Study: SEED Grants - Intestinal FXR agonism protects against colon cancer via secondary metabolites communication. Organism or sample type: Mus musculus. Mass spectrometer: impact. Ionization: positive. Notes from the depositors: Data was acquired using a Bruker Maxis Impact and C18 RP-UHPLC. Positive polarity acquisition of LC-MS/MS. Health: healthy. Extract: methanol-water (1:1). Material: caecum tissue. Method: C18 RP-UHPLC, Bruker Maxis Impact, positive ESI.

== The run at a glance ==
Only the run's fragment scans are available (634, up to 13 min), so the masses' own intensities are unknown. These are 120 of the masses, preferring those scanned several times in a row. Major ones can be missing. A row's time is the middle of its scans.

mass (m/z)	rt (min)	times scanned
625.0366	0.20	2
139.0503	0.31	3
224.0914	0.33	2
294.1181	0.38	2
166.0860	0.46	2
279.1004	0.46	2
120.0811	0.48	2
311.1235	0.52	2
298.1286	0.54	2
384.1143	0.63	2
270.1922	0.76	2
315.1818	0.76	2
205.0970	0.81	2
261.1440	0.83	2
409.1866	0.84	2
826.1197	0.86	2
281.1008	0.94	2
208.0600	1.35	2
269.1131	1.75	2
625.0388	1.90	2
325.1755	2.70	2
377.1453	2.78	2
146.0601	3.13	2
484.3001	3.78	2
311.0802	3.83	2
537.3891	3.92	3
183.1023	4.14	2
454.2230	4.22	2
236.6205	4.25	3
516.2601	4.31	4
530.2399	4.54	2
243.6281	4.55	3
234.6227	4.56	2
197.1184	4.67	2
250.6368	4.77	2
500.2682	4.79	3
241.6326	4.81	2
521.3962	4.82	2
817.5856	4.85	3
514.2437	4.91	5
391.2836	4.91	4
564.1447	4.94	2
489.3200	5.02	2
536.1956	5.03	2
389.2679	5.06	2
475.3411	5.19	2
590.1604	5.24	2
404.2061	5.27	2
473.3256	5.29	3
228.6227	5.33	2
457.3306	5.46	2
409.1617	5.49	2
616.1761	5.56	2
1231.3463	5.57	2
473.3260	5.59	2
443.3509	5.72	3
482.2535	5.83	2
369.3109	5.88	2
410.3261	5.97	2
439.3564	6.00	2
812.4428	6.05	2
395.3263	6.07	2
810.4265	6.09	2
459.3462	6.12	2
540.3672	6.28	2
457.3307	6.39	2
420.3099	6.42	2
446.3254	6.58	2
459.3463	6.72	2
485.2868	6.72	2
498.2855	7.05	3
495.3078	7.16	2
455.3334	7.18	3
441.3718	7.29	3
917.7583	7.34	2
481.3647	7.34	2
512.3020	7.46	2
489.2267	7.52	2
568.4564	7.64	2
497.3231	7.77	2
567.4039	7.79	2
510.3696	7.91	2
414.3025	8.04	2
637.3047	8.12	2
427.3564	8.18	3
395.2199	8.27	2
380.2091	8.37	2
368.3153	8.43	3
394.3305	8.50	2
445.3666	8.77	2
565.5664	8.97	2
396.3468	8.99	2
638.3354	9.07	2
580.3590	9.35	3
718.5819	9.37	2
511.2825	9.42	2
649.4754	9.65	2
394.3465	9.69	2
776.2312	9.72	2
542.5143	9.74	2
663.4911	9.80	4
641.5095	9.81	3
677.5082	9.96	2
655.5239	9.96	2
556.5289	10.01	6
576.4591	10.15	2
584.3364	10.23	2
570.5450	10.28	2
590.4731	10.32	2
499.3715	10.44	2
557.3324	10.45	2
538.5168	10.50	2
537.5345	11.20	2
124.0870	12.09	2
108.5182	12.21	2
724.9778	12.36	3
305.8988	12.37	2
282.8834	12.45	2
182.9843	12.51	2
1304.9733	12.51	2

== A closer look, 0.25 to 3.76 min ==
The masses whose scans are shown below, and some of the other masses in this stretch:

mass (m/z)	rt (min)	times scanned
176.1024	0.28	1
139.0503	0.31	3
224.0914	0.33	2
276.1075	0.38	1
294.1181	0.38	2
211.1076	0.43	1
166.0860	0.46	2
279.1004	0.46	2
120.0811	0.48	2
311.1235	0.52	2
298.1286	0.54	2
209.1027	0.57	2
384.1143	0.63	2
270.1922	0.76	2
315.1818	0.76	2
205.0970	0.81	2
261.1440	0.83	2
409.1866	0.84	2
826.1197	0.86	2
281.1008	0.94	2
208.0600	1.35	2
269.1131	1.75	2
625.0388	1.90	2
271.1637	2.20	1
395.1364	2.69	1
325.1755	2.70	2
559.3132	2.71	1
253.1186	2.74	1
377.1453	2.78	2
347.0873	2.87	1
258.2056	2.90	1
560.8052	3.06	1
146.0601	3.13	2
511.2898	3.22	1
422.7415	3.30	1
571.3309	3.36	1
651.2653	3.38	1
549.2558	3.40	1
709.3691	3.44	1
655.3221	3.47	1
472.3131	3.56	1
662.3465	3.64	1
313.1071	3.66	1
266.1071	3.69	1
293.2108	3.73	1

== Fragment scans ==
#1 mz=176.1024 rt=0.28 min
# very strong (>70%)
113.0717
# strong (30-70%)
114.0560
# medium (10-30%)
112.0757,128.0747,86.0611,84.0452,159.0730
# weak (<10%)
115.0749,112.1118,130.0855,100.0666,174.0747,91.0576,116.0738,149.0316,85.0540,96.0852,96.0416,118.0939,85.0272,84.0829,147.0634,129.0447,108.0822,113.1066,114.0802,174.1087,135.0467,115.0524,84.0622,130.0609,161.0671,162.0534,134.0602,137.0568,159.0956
Likely formula C6H13N3O3 ([M+H]+, ion C6H14N3O3+). (p = 0.96). Likely class: Carboxylic acids and derivatives.
Ranked candidates for C6H13N3O3 [M+H]+: Citrulline, NC(=O)NCCCC(N)C(=O)O 38%; something else 62%
Peaks: m/z 84.0452 C4H6NO+ (C2H8N2O2 lost); m/z 86.0611 C4H8NO+ (C2H6N2O2 lost); m/z 113.0717 C5H9N2O+ (CH5NO2 lost); m/z 114.0560 C5H8NO2+ (CH6N2O lost)

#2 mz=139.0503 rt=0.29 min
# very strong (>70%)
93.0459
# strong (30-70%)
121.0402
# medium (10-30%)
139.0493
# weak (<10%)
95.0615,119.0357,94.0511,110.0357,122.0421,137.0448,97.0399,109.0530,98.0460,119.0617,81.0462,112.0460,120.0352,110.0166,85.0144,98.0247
Urocanic acid, C6H6N2O2, [M+H]+, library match (level 2). SMILES O=C(O)C=Cc1c[nH]cn1. Belongs to Organoheterocyclic compounds > Azoles.
Peaks: m/z 97.0399 C4H5N2O+ (C2H2O lost); m/z 121.0402 C6H5N2O+ (H2O lost)

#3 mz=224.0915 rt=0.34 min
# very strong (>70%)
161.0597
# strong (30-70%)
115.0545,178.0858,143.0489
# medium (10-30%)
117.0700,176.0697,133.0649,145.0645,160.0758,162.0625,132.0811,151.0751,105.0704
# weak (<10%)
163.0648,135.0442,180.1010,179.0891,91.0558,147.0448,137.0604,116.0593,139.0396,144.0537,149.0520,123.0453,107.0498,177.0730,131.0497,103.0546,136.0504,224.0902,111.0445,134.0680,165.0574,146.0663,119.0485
Likely formula C11H13NO4 ([M+H]+, ion C11H14NO4+). (p = 0.98).
Ranked candidates for C11H13NO4 [M+H]+: CC1(C(=O)O)NCCc2cc(O)c(O)cc21 33%; CC1NC(C(=O)O)Cc2cc(O)c(O)cc21 17%; something else 50%
Peaks: m/z 103.0546 C8H7+; m/z 105.0704 C8H9+; m/z 107.0498 C7H7O+; m/z 115.0545 C9H7+; m/z 117.0700 C9H9+; m/z 131.0497 C9H7O+ (C2H7NO3 lost); m/z 132.0811 C9H10N+ (C2H4O4 lost); m/z 133.0649 C9H9O+ (C2H5NO3 lost); m/z 135.0442 C8H7O2+ (C3H7NO2 lost); m/z 137.0604 C8H9O2+ (C3H5NO2 lost); m/z 139.0396 C7H7O3+ (C4H7NO lost); m/z 143.0489 C10H7O+; m/z 145.0645 C10H9O+ (CH5NO3 lost); m/z 147.0448 C9H7O2+ (C2H7NO2 lost); m/z 151.0751 C9H11O2+ (C2H3NO2 lost); m/z 160.0758 C10H10NO+ (CH2O2 + H2O lost); m/z 161.0597 C10H9O2+ (CH5NO2 lost); m/z 176.0697 C10H10NO2+ (CH4O2 lost); m/z 178.0858 C10H12NO2+ (CH2O2 lost); m/z 224.0902 C11H14NO4+ (precursor)

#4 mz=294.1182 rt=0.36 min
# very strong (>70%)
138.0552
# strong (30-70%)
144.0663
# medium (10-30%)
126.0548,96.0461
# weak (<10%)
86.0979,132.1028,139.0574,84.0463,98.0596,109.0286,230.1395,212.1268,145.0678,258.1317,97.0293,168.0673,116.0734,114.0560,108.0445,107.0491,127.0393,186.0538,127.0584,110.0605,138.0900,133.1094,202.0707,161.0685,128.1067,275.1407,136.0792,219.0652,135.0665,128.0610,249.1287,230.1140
Likely formula C11H19NO8 ([M+H]+, ion C11H20NO8+). (p = 0.99). Likely class: Organooxygen compounds.
Ranked candidates for C11H19NO8 [M+H]+: N-Acetylmuramic Acid, CC(=O)NC1C(O)OC(CO)C(O)C1OC(C)C(=O)O 49%; something else 51%
Peaks: m/z 98.0596 C5H8NO+; m/z 109.0286 C6H5O2+; m/z 126.0548 C6H8NO2+; m/z 132.1028 C6H14NO2+; m/z 138.0552 C7H8NO2+; m/z 144.0663 C6H10NO3+

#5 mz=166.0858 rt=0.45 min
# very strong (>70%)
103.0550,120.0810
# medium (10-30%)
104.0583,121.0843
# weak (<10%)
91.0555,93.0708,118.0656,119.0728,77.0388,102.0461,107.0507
Composition C9H12NO2+; not identified further. May be an in-source fragment. (p = 1.00).
Peaks: m/z 93.0708 C7H9+ (C2H3NO2 lost); m/z 103.0550 C8H7+ (CH5NO2 lost); m/z 120.0810 C8H10N+ (CH2O2 lost)

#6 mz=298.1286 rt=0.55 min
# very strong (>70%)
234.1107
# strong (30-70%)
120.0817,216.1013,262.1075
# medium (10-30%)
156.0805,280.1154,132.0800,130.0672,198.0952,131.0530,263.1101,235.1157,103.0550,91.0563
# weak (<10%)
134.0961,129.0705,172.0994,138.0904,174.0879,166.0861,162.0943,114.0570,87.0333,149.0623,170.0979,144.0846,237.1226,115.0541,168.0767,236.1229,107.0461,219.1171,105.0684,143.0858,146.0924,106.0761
Composition C14H20NO6+; not identified further. Another ion of the same compound would help confirm this. (p = 0.95).
Peaks: m/z 103.0550 C8H7+; m/z 115.0541 C9H7+; m/z 120.0817 C8H10N+; m/z 129.0705 C10H9+; m/z 132.0800 C9H10N+; m/z 134.0961 C9H12N+; m/z 138.0904 C8H12NO+; m/z 143.0858 C11H11+; m/z 156.0805 C11H10N+; m/z 166.0861 C9H12NO2+; m/z 216.1013 C13H14NO2+; m/z 262.1075 C14H16NO4+ (2 H2O lost)

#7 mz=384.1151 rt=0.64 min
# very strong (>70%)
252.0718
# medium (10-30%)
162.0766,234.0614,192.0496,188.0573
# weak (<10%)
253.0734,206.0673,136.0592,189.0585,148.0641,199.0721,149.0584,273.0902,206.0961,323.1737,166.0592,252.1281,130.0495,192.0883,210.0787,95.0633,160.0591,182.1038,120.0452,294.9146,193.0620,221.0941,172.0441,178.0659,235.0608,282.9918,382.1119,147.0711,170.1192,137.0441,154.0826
[M+H]+ of C14H17N5O8. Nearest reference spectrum S-N6-succinyladenosine, O=C(O)CC(Nc1ncnc2c1ncn2C1OC(CO)C(O)C1O)C(=O)O; the fit is partial, so an isomer is as likely.
Peaks: m/z 188.0573 C8H6N5O+; m/z 192.0496 C6H10NO6+; m/z 206.0673 C8H8N5O2+; m/z 252.0718 C8H14NO8+

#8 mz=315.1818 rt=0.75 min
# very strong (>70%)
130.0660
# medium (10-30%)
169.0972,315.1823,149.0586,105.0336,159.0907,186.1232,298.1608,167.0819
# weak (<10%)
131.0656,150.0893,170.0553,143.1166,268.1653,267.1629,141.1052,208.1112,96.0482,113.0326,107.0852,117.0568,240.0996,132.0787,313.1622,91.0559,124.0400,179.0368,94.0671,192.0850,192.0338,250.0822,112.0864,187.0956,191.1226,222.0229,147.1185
Likely formula C17H22N4O2 ([M+H]+, ion C17H23N4O2+). This scan alone may not settle the call. (p = 0.84).
Peaks: m/z 105.0336 C7H5O+; m/z 107.0852 C8H11+; m/z 112.0864 C5H10N3+; m/z 124.0400 C6H6NO2+; m/z 130.0660 C9H8N+; m/z 149.0586 C7H7N3O+•; m/z 167.0819 C8H11N2O2+; m/z 169.0972 C8H13N2O2+; m/z 186.1232 C8H16N3O2+; m/z 315.1823 C17H23N4O2+ (precursor)

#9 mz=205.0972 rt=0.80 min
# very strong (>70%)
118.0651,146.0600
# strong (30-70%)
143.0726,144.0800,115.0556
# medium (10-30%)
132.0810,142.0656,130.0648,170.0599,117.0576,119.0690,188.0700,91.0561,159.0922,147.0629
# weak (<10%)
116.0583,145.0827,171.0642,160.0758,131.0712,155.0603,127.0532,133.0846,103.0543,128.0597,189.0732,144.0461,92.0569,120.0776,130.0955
Neutral formula C11H12N2O2 ([M+H]+); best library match Tryptophan, SMILES NC(Cc1c[nH]c2ccccc12)C(=O)O.
Peaks: m/z 117.0576 C8H7N+•; m/z 118.0651 C8H8N+ (*c1c[nH]c2ccccc12); m/z 130.0648 C9H8N+ indolylmethyl (quinolinium); m/z 132.0810 C9H10N+ (*Cc1c[nH]c2ccccc12); m/z 142.0656 C10H8N+ (CH5NO2 lost); m/z 143.0726 C10H9N+•; m/z 144.0800 C10H10N+ (CH3NO2 lost); m/z 146.0600 C9H8NO+ (C2H5NO lost); m/z 159.0922 C10H11N2+ tryptophan immonium; m/z 170.0599 C11H8NO+ (H2O + NH3 lost); m/z 188.0700 C11H10NO2+ (NH3 lost)

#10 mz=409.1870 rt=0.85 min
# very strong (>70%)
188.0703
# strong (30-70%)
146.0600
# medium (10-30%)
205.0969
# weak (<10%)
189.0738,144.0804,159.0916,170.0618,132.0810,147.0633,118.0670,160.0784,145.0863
Composition C22H25N4O4+; not identified further. (p = 0.99). Likely class: Indoles and derivatives.
Peaks: m/z 144.0804 C10H10N+; m/z 146.0600 C9H8NO+; m/z 159.0916 C10H11N2+; m/z 188.0703 C11H10NO2+; m/z 205.0969 C11H13N2O2+

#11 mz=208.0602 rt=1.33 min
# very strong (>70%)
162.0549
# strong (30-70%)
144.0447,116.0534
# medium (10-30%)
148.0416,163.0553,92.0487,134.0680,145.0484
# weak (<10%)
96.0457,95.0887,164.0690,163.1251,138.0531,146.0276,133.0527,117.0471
Composition C10H10NO4+; not identified further. Another ion of the same compound would help confirm this. (p = 0.97).
Peaks: m/z 92.0487 C6H6N+; m/z 144.0447 C9H6NO+ (CH2O2 + H2O lost); m/z 162.0549 C9H8NO2+ (CH2O2 lost)

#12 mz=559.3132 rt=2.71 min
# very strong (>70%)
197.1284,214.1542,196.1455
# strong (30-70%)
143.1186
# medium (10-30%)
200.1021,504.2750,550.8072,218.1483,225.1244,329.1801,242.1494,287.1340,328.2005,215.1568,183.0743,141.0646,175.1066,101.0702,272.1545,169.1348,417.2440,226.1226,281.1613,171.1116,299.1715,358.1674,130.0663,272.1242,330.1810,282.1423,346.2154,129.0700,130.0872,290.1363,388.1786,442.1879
By mass alone: 143.1186 C7H15N2O+, 129.0700 C10H9+.

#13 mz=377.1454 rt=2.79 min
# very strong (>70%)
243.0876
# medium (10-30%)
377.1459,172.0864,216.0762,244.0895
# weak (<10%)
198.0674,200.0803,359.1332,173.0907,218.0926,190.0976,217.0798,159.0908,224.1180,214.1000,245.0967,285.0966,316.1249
Level 2: Riboflavin | C17H20N4O6 | [M+H]+ | Cc1cc2nc3c(=O)[nH]c(=O)nc-3n(CC(O)C(O)C(O)CO)c2cc1C.
Peaks: m/z 172.0864 C10H10N3+; m/z 190.0976 C10H12N3O+; m/z 216.0762 C11H10N3O2+; m/z 218.0926 C11H12N3O2+; m/z 243.0876 C12H11N4O2+ (*n1c2nc(=O)[nH]c(=O)c-2nc2cc(C)c(C)cc21); m/z 377.1459 C17H21N4O6+ (precursor)

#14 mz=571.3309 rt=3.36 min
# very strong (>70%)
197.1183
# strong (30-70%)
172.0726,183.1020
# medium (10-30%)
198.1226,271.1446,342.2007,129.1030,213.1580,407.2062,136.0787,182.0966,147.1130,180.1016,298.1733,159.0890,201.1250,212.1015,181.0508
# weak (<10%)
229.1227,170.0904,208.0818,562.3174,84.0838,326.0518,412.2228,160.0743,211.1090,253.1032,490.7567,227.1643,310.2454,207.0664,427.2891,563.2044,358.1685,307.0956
By mass alone: 147.1130 C6H15N2O2+, 129.1030 C6H13N2O+.

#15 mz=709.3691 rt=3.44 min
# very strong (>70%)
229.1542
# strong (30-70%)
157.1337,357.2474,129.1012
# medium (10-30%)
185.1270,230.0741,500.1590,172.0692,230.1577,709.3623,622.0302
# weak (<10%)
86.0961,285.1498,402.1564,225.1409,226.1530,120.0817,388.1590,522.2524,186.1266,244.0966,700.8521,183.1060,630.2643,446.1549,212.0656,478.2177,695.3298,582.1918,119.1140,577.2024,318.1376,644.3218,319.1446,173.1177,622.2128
By mass alone: 173.1177 C9H17O3+, 157.1337 C8H17N2O+, 86.0961 C5H12N+.

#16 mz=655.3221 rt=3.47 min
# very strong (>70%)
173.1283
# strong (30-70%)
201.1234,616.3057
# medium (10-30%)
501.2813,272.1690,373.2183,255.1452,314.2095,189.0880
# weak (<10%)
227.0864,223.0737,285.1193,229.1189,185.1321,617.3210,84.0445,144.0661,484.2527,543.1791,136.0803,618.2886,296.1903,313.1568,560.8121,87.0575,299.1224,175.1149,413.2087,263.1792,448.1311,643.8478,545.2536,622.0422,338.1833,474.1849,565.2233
By mass alone: 173.1283 C8H17N2O2+, 144.0661 C6H10NO3+, 84.0445 C4H6NO+.

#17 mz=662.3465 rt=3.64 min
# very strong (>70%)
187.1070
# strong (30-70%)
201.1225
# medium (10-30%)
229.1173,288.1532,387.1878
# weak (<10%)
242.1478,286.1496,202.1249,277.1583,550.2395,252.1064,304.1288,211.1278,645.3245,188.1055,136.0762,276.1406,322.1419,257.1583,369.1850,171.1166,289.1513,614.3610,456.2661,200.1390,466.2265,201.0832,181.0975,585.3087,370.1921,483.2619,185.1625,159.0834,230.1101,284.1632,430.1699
By mass alone: 171.1166 C13H15+, 136.0762 C8H10NO+.

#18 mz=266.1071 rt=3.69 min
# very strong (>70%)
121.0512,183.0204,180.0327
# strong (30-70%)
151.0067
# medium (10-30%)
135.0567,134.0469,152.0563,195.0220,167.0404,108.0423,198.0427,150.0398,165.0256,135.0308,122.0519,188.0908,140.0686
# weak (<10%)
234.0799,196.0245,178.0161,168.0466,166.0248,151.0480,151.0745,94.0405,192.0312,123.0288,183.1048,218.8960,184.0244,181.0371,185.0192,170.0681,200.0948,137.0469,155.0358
Likely formula C11H15N5OS ([M+H]+, ion C11H16N5OS+). (p = 0.86). Likely class: Imidazopyrimidines.
Ranked candidates for C11H15N5OS [M+H]+: CC(C)=CCNc1nc(S(C)=O)nc2nc[nH]c12 (in silico) 20%; something else 80%
Peaks: m/z 94.0405 C4H4N3+; m/z 108.0423 C4H4N4+•; m/z 121.0512 C5H5N4+; m/z 134.0469 C5H4N5+; m/z 135.0308 C5H3N4O+; m/z 140.0686 C5H8N4O+•; m/z 151.0067 C5H3N4S+; m/z 152.0563 C5H6N5O+; m/z 167.0404 C8H9NOS+•; m/z 183.0204 C5H5N5OS+•; m/z 195.0220 C6H5N5OS+•

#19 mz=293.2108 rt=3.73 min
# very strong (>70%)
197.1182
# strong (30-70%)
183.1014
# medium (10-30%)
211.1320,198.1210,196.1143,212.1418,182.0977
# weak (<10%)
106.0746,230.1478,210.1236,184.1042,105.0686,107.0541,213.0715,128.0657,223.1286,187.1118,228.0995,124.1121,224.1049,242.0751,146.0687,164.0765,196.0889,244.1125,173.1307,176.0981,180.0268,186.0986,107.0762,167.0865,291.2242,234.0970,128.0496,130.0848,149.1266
Ion formula probably C18H29O3+. (p = 0.80).
Peaks: m/z 183.1014 C10H15O3+; m/z 197.1182 C11H17O3+ (C7H12 lost); m/z 211.1320 C12H19O3+ (C6H10 lost)

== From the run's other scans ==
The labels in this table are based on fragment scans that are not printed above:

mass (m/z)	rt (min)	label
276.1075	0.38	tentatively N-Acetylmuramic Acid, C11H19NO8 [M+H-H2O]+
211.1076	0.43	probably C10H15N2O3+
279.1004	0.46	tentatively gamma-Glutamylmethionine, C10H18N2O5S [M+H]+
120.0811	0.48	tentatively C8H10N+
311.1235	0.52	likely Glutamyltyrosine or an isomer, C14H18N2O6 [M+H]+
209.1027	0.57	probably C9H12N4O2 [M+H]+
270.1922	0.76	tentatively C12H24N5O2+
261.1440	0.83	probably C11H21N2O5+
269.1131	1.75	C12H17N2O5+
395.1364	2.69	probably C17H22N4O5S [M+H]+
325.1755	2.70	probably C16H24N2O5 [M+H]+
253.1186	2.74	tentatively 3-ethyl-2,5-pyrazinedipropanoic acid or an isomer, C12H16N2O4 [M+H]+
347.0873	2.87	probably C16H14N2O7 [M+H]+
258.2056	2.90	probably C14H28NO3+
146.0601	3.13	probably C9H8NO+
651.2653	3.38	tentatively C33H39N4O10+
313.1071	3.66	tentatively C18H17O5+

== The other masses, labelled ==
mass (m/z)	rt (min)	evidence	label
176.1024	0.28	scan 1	probably C6H13N3O3 [M+H]+
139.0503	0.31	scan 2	putatively Urocanic acid, C6H6N2O2 [M+H]+
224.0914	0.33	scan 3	probably C11H13NO4 [M+H]+
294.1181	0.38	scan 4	probably C11H19NO8 [M+H]+
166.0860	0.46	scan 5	C9H12NO2+
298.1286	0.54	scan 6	probably C14H20NO6+
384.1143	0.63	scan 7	tentatively S-N6-succinyladenosine or an isomer, C14H17N5O8 [M+H]+
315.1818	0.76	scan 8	probably C17H22N4O2 [M+H]+
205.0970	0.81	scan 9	putatively Tryptophan, C11H12N2O2 [M+H]+
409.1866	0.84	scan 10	C22H25N4O4+
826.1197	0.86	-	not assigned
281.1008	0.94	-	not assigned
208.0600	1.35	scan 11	probably C10H10NO4+
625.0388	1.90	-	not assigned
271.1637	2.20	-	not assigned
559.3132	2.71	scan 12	not assigned
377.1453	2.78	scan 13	putatively Riboflavin, C17H20N4O6 [M+H]+
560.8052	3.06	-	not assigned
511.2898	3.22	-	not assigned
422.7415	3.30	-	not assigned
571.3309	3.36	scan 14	not assigned
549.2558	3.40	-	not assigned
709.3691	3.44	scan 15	not assigned
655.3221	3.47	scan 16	not assigned
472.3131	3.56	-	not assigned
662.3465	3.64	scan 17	not assigned
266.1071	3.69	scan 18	probably C11H15N5OS [M+H]+
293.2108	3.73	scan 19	tentatively C18H29O3+